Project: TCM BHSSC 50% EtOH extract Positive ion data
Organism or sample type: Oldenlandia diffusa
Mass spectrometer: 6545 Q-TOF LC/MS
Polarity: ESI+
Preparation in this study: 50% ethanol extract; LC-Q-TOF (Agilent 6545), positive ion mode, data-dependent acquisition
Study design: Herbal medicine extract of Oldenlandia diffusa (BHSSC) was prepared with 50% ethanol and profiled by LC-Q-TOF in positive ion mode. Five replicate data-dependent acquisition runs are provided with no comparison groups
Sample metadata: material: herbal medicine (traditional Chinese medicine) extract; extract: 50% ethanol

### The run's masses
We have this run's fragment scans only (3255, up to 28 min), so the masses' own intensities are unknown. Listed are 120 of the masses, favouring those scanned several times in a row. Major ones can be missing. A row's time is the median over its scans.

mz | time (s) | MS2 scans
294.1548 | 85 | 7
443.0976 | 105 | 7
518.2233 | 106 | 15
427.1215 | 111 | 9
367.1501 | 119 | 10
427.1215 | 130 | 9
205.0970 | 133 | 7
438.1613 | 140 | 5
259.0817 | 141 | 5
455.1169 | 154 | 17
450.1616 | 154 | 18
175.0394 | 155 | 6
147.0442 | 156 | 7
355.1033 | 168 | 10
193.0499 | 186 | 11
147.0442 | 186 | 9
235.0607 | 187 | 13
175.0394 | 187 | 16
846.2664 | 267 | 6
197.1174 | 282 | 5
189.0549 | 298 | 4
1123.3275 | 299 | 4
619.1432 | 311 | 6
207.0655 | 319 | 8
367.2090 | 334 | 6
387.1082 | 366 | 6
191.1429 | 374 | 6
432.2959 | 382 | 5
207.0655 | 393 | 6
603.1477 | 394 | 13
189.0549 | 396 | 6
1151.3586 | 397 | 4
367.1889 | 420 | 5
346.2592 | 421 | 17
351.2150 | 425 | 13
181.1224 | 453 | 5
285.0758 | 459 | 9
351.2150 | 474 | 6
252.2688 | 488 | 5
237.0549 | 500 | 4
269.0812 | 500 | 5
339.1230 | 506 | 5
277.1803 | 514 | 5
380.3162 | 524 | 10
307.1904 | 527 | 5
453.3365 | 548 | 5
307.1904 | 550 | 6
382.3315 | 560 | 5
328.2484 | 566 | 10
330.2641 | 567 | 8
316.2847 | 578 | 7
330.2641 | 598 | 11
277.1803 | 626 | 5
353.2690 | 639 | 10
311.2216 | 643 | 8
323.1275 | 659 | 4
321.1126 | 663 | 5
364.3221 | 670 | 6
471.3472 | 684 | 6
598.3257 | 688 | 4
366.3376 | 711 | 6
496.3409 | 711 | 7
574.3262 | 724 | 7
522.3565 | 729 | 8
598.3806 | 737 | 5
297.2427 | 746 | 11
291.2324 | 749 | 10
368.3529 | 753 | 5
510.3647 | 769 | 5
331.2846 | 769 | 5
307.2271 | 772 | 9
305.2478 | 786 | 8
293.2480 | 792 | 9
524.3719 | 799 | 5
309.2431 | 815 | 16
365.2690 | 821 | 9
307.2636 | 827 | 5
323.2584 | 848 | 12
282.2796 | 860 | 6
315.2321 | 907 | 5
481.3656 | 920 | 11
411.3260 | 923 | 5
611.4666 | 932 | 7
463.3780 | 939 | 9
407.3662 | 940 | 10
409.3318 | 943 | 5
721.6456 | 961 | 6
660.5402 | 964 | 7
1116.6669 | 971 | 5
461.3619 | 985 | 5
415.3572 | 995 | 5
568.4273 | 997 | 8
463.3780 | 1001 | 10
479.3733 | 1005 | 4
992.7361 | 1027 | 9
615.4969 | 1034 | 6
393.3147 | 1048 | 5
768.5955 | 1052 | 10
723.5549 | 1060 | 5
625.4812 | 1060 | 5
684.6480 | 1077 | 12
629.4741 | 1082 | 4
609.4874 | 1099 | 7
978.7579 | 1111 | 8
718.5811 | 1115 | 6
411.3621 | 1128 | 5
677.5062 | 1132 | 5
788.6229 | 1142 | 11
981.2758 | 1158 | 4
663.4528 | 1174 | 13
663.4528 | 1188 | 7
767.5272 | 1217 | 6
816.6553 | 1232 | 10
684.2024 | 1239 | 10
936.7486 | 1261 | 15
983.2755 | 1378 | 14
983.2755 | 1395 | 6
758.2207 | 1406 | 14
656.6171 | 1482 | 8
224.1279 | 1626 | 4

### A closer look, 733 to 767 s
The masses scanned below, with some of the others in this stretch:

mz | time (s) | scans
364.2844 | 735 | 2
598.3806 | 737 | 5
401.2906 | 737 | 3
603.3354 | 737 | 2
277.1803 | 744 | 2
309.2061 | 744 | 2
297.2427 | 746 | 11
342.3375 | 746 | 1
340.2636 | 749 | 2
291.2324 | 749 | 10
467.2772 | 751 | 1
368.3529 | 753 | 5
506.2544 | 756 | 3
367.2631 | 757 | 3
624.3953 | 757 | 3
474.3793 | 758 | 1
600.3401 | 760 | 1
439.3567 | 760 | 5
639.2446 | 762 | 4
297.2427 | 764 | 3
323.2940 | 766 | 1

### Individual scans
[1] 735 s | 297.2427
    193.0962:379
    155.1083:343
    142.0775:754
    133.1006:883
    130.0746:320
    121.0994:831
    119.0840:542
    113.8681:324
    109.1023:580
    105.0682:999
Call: Ion formula probably C18H33O3+. Some main peaks are unassigned, so the spectrum may be mixed.

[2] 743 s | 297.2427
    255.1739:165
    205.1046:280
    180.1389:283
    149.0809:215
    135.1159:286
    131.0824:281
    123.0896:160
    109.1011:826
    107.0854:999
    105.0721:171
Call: Ion C18H33O3+, likely [M+H]+ of C18H32O3; structure open. Estimated probability 0.71.
Possible structures for C18H32O3 [M+H]+ (probability): CCOC(=O)C=C(C)C=CCC(C)CCC(OC)C(C)C 0.17; methyl 11-methoxy-3,7,10,11-tetramethyldodeca-2,4-dienoate, COC(=O)C=C(C)C=CCC(C)CCC(C)C(C)(C)OC 0.04; CCOC(=O)C=C(C)C=CCC(C)CCCC(C)(C)OC 0.04; other 0.75
Fragment ions: m/z 135.1159 C10H15+; m/z 109.1011 C8H13+; m/z 107.0854 C8H11+

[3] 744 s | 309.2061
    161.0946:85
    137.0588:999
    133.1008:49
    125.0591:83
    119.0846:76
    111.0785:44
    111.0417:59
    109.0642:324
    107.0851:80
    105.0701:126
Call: Ion C18H29O4+, likely [M+H]+ of C18H28O4; structure open. Estimated probability 0.87.
Fragment ions: m/z 161.0946 C11H13O+; m/z 137.0588 C8H9O2+; m/z 125.0591 C7H9O2+; m/z 119.0846 C9H11+; m/z 109.0642 C7H9O+; m/z 107.0851 C8H11+; m/z 105.0701 C8H9+

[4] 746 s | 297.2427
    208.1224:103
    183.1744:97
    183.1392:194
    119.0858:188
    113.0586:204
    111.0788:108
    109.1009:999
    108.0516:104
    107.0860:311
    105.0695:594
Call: Ion C18H33O3+, likely [M+H]+ of C18H32O3; structure open. Estimated probability 0.86.
Fragment ions: m/z 183.1744 C12H23O+; m/z 119.0858 C9H11+; m/z 113.0586 C6H9O2+; m/z 109.1009 C8H13+; m/z 107.0860 C8H11+; m/z 105.0695 C8H9+

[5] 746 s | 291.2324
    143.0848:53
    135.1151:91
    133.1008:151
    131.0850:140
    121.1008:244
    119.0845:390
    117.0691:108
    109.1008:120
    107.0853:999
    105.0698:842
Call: The ion is C19H31O2+. Estimated probability 1.00.
Fragment ions: m/z 143.0848 C11H11+; m/z 131.0850 C10H11+; m/z 119.0845 C9H11+; m/z 117.0691 C9H9+; m/z 109.1008 C8H13+; m/z 107.0853 C8H11+; m/z 105.0698 C8H9+

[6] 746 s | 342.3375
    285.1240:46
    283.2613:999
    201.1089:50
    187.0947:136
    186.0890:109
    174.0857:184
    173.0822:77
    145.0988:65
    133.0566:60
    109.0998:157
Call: Ion formula probably C21H44NO2+. Estimated probability 0.82.
Fragment ions: m/z 283.2613 C18H35O2+

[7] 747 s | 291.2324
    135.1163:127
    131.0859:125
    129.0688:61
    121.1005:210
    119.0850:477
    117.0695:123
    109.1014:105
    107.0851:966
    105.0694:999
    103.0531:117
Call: The ion is C19H31O2+. Estimated probability 1.00.
Fragment ions: m/z 135.1163 C10H15+; m/z 131.0859 C10H11+; m/z 129.0688 C10H9+; m/z 119.0850 C9H11+; m/z 117.0695 C9H9+; m/z 109.1014 C8H13+; m/z 107.0851 C8H11+; m/z 105.0694 C8H9+; m/z 103.0531 C8H7+

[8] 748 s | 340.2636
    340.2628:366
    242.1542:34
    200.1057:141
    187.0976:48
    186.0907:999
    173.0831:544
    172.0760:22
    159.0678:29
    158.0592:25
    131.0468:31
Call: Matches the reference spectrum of Evocarpine. Formula C23H33NO, ion [M+H]+, structure CCCCC=CCCCCCCCc1cc(=O)c2ccccc2n1C. Branching and double-bond position are not determined by this spectrum.
Fragment ions: m/z 340.2628 C23H34NO+ (precursor); m/z 242.1542 C16H20NO+; m/z 200.1057 C13H14NO+; m/z 186.0907 C12H12NO+; m/z 173.0831 C11H11NO+•; m/z 172.0760 C11H10NO+; m/z 158.0592 C10H8NO+

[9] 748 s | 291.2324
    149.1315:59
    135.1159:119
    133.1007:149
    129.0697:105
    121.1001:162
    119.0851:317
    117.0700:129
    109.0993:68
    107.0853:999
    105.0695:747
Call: The ion is C19H31O2+. Estimated probability 1.00.
Fragment ions: m/z 149.1315 C11H17+; m/z 135.1159 C10H15+; m/z 129.0697 C10H9+; m/z 119.0851 C9H11+; m/z 117.0700 C9H9+; m/z 107.0853 C8H11+; m/z 105.0695 C8H9+

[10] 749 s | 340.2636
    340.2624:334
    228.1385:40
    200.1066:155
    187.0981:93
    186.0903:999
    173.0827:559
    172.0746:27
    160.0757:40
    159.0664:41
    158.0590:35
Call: [M+H]+, C23H33NO, CCCCC=CCCCCCCCc1cc(=O)c2ccccc2n1C, Evocarpine [level 2] Chain, branch and double-bond positions are not determined.
Fragment ions: m/z 340.2624 C23H34NO+ (precursor); m/z 228.1385 C15H18NO+; m/z 200.1066 C13H14NO+; m/z 186.0903 C12H12NO+; m/z 173.0827 C11H11NO+•; m/z 172.0746 C11H10NO+; m/z 160.0757 C10H10NO+; m/z 158.0590 C10H8NO+

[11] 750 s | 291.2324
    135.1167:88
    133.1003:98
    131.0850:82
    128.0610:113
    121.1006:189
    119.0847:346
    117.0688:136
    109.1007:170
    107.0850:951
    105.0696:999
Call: The ion is C19H31O2+. Estimated probability 1.00.
Fragment ions: m/z 135.1167 C10H15+; m/z 131.0850 C10H11+; m/z 128.0610 C10H8+•; m/z 119.0847 C9H11+; m/z 117.0688 C9H9+; m/z 109.1007 C8H13+; m/z 107.0850 C8H11+; m/z 105.0696 C8H9+

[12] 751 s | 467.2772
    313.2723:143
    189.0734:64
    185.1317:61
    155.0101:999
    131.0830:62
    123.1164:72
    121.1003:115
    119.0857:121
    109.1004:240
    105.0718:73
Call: By mass alone: 123.1164 C9H15+, 119.0857 C9H11+, 109.1004 C8H13+.

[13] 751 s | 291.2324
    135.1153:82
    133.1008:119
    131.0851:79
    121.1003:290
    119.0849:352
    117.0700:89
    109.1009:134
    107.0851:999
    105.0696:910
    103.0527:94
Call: The ion is C19H31O2+. Estimated probability 1.00.
Fragment ions: m/z 131.0851 C10H11+; m/z 119.0849 C9H11+; m/z 117.0700 C9H9+; m/z 109.1009 C8H13+; m/z 107.0851 C8H11+; m/z 105.0696 C8H9+

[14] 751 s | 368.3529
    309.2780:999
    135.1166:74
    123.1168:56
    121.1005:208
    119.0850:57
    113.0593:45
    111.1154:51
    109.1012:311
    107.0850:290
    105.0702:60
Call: Ion C23H46NO2+, likely [M]+ of C23H46NO2; structure open. Estimated probability 0.96.
Fragment ions: m/z 309.2780 C20H37O2+; m/z 135.1166 C10H15+; m/z 123.1168 C9H15+; m/z 119.0850 C9H11+; m/z 113.0593 C6H9O2+; m/z 109.1012 C8H13+; m/z 107.0850 C8H11+; m/z 105.0702 C8H9+

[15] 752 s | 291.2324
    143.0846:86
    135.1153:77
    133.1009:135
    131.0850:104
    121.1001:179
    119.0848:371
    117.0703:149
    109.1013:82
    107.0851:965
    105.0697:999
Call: The ion is C19H31O2+. Estimated probability 1.00.
Fragment ions: m/z 143.0846 C11H11+; m/z 131.0850 C10H11+; m/z 119.0848 C9H11+; m/z 117.0703 C9H9+; m/z 109.1013 C8H13+; m/z 107.0851 C8H11+; m/z 105.0697 C8H9+

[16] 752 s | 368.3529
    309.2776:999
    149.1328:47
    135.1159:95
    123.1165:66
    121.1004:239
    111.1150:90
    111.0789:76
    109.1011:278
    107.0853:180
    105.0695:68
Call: Ion C23H46NO2+, likely [M]+ of C23H46NO2; structure open. Estimated probability 0.96. Likely class: Organonitrogen compounds.
Fragment ions: m/z 309.2776 C20H37O2+; m/z 149.1328 C11H17+; m/z 135.1159 C10H15+; m/z 123.1165 C9H15+; m/z 109.1011 C8H13+; m/z 107.0853 C8H11+; m/z 105.0695 C8H9+

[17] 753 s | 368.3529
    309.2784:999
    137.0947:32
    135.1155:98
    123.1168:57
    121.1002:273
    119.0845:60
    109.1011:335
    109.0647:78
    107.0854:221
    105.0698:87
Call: Ion C23H46NO2+, likely [M]+ of C23H46NO2; structure open. Estimated probability 0.96.
Fragment ions: m/z 309.2784 C20H37O2+; m/z 135.1155 C10H15+; m/z 123.1168 C9H15+; m/z 119.0845 C9H11+; m/z 109.1011 C8H13+; m/z 109.0647 C7H9O+; m/z 107.0854 C8H11+; m/z 105.0698 C8H9+

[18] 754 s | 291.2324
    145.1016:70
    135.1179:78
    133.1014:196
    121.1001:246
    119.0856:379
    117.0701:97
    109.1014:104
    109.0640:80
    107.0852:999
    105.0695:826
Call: The ion is C19H31O2+. Estimated probability 1.00.
Fragment ions: m/z 145.1016 C11H13+; m/z 119.0856 C9H11+; m/z 117.0701 C9H9+; m/z 109.1014 C8H13+; m/z 109.0640 C7H9O+; m/z 107.0852 C8H11+; m/z 105.0695 C8H9+

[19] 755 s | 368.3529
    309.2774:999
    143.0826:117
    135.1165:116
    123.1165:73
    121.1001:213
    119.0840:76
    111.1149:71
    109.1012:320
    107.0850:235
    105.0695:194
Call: Ion C23H46NO2+, likely [M]+ of C23H46NO2; structure open. Estimated probability 0.92.
Fragment ions: m/z 309.2774 C20H37O2+; m/z 135.1165 C10H15+; m/z 123.1165 C9H15+; m/z 109.1012 C8H13+; m/z 107.0850 C8H11+; m/z 105.0695 C8H9+

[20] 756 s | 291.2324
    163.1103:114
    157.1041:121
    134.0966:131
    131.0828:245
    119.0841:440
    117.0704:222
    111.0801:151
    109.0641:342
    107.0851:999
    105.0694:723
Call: The ion is C19H31O2+. Estimated probability 1.00.
Fragment ions: m/z 163.1103 C11H15O+; m/z 117.0704 C9H9+; m/z 111.0801 C7H11O+; m/z 109.0641 C7H9O+; m/z 107.0851 C8H11+; m/z 105.0694 C8H9+

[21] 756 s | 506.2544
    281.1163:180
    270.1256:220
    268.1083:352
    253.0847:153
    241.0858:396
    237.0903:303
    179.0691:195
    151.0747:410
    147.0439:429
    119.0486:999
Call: Ion formula probably C30H36NO6+. Estimated probability 0.79.
Fragment ions: m/z 281.1163 C18H17O3+; m/z 270.1256 C20H16N+; m/z 268.1083 C17H16O3+•; m/z 253.0847 C16H13O3+; m/z 241.0858 C15H13O3+; m/z 237.0903 C16H13O2+; m/z 179.0691 C10H11O3+; m/z 151.0747 C9H11O2+; m/z 147.0439 C9H7O2+; m/z 119.0486 C8H7O+

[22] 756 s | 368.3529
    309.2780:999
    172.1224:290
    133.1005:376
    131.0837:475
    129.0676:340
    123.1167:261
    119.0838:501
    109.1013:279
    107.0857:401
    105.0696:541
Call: Ion formula probably C23H46NO2+. Some main peaks are unassigned, so the spectrum may be mixed.

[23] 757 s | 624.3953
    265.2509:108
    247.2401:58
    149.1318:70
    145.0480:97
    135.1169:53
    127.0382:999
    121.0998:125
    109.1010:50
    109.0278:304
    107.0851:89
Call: Ion C30H58NO12+, likely [M+NH4]+ of C30H54O12; structure open. Estimated probability 0.96.
Fragment ions: m/z 265.2509 C18H33O+; m/z 247.2401 C18H31+; m/z 149.1318 C11H17+; m/z 135.1169 C10H15+; m/z 127.0382 C6H7O3+; m/z 109.1010 C8H13+; m/z 109.0278 C6H5O2+; m/z 107.0851 C8H11+

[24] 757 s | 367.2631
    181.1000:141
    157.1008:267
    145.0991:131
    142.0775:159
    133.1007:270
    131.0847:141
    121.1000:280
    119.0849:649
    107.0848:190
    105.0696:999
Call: The ion is C25H35O2+. Estimated probability 0.97. Likely class: Prenol lipids.
Fragment ions: m/z 181.1000 C14H13+; m/z 157.1008 C12H13+; m/z 142.0775 C11H10+•; m/z 131.0847 C10H11+; m/z 119.0849 C9H11+; m/z 107.0848 C8H11+; m/z 105.0696 C8H9+

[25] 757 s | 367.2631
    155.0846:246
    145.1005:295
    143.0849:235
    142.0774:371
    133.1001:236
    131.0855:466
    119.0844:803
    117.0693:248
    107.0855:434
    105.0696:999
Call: The ion is C25H35O2+. Estimated probability 0.97.
Fragment ions: m/z 155.0846 C12H11+; m/z 145.1005 C11H13+; m/z 143.0849 C11H11+; m/z 142.0774 C11H10+•; m/z 131.0855 C10H11+; m/z 119.0844 C9H11+; m/z 117.0693 C9H9+; m/z 107.0855 C8H11+; m/z 105.0696 C8H9+

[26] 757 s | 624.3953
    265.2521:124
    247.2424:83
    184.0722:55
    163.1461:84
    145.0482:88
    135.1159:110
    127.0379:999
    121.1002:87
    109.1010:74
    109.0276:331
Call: Ion C30H58NO12+, likely [M+NH4]+ of C30H54O12; structure open. Estimated probability 0.96.
Fragment ions: m/z 265.2521 C18H33O+; m/z 247.2424 C18H31+; m/z 145.0482 C6H9O4+; m/z 135.1159 C10H15+; m/z 127.0379 C6H7O3+; m/z 109.1010 C8H13+; m/z 109.0276 C6H5O2+

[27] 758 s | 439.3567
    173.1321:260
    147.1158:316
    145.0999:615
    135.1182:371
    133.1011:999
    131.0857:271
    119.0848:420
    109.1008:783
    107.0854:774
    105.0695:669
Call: The ion is C30H47O2+. Estimated probability 1.00.
Fragment ions: m/z 173.1321 C13H17+; m/z 147.1158 C11H15+; m/z 145.0999 C11H13+; m/z 131.0857 C10H11+; m/z 119.0848 C9H11+; m/z 109.1008 C8H13+; m/z 107.0854 C8H11+; m/z 105.0695 C8H9+

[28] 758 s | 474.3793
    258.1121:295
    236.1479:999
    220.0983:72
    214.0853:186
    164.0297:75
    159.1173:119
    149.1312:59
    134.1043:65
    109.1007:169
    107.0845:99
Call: Ion formula probably C26H52NO6+. Estimated probability 0.82.
Fragment ions: m/z 236.1479 C10H22NO5+; m/z 159.1173 C12H15+; m/z 149.1312 C11H17+; m/z 109.1007 C8H13+; m/z 107.0845 C8H11+

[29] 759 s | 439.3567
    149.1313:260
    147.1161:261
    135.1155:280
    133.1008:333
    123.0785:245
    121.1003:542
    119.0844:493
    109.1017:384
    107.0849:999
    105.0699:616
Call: The ion is C30H47O2+. Estimated probability 1.00.
Fragment ions: m/z 149.1313 C11H17+; m/z 147.1161 C11H15+; m/z 135.1155 C10H15+; m/z 119.0844 C9H11+; m/z 109.1017 C8H13+; m/z 107.0849 C8H11+; m/z 105.0699 C8H9+

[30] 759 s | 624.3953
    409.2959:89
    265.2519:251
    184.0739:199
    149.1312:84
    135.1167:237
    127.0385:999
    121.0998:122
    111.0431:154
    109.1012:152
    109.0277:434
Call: Ion C30H58NO12+, likely [M+NH4]+ of C30H54O12; structure open. Estimated probability 0.95.
Fragment ions: m/z 265.2519 C18H33O+; m/z 149.1312 C11H17+; m/z 135.1167 C10H15+; m/z 127.0385 C6H7O3+; m/z 111.0431 C6H7O2+; m/z 109.1012 C8H13+; m/z 109.0277 C6H5O2+

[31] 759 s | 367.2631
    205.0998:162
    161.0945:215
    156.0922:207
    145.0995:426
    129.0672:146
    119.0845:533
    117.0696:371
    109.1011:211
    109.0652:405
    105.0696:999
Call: Ion formula probably C25H35O2+. Estimated probability 0.87.
Possible structures for C25H34O2 [M+H]+ (probability): Quingestanol, C#CC1(O)CCC2C3CC=C4C=C(OC5CCCC5)CCC4C3CCC21C 0.46; other 0.54
Fragment ions: m/z 156.0922 C12H12+•; m/z 119.0845 C9H11+; m/z 117.0696 C9H9+; m/z 109.1011 C8H13+; m/z 109.0652 C7H9O+; m/z 105.0696 C8H9+

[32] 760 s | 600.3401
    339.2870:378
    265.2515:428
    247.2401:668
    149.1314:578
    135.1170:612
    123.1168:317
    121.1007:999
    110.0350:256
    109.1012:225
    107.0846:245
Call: Formula candidates: C30H50NO11+, score 0.27. By mass alone: 149.1314 C11H17+, 135.1170 C10H15+, 123.1168 C9H15+, 109.1012 C8H13+, 107.0846 C8H11+.

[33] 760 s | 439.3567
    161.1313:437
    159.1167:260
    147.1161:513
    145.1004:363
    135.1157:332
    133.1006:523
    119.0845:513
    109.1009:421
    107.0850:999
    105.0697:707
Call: The ion is C30H47O2+. Estimated probability 1.00.
Fragment ions: m/z 161.1313 C12H17+; m/z 159.1167 C12H15+; m/z 147.1161 C11H15+; m/z 145.1004 C11H13+; m/z 135.1157 C10H15+; m/z 119.0845 C9H11+; m/z 109.1009 C8H13+; m/z 107.0850 C8H11+; m/z 105.0697 C8H9+

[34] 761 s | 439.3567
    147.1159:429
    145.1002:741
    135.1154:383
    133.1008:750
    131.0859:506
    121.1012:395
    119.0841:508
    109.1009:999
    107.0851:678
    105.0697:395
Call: The ion is C30H47O2+. Estimated probability 1.00.
Fragment ions: m/z 147.1159 C11H15+; m/z 145.1002 C11H13+; m/z 135.1154 C10H15+; m/z 131.0859 C10H11+; m/z 109.1009 C8H13+; m/z 107.0851 C8H11+; m/z 105.0697 C8H9+

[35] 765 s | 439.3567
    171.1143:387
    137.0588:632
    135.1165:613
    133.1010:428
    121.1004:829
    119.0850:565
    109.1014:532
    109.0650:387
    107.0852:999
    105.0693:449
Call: The ion is C30H47O2+. Estimated probability 0.98.
Fragment ions: m/z 137.0588 C8H9O2+; m/z 135.1165 C10H15+; m/z 119.0850 C9H11+; m/z 109.1014 C8H13+; m/z 109.0650 C7H9O+; m/z 107.0852 C8H11+; m/z 105.0693 C8H9+

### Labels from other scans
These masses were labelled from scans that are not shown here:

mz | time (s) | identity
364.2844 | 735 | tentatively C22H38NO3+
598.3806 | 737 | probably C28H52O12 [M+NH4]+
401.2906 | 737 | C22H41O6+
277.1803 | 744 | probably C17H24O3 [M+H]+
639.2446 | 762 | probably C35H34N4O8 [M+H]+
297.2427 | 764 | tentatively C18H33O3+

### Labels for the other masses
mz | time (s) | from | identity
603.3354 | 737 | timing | probably [M+Na]+ of the molecule that gives 598.3806 (C28H52O12)
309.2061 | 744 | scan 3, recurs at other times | probably C18H28O4 [M+H]+ (perhaps background, or a peak's tail)
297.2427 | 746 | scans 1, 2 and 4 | probably C18H32O3 [M+H]+
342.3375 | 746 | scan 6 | tentatively C21H44NO2+
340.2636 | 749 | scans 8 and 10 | putatively Evocarpine or an isomer, C23H33NO [M+H]+
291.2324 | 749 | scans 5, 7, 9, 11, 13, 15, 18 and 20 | C19H31O2+
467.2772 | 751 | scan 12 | unassigned
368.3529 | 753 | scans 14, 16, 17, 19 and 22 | probably C23H46NO2 [M]+
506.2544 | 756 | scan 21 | tentatively C30H36NO6+
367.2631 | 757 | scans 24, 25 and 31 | C25H35O2+
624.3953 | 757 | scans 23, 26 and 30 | probably C30H54O12 [M+NH4]+
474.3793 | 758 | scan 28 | tentatively C26H52NO6+
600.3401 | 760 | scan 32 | unassigned
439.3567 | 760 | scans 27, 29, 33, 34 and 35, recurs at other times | C30H47O2+ (perhaps background, or a peak's tail)
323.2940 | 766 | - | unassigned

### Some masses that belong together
- At 737 s, 2 masses probably come from one molecule, C28H52O12: 598.3806 [M+NH4]+ and 603.3354 [M+Na]+.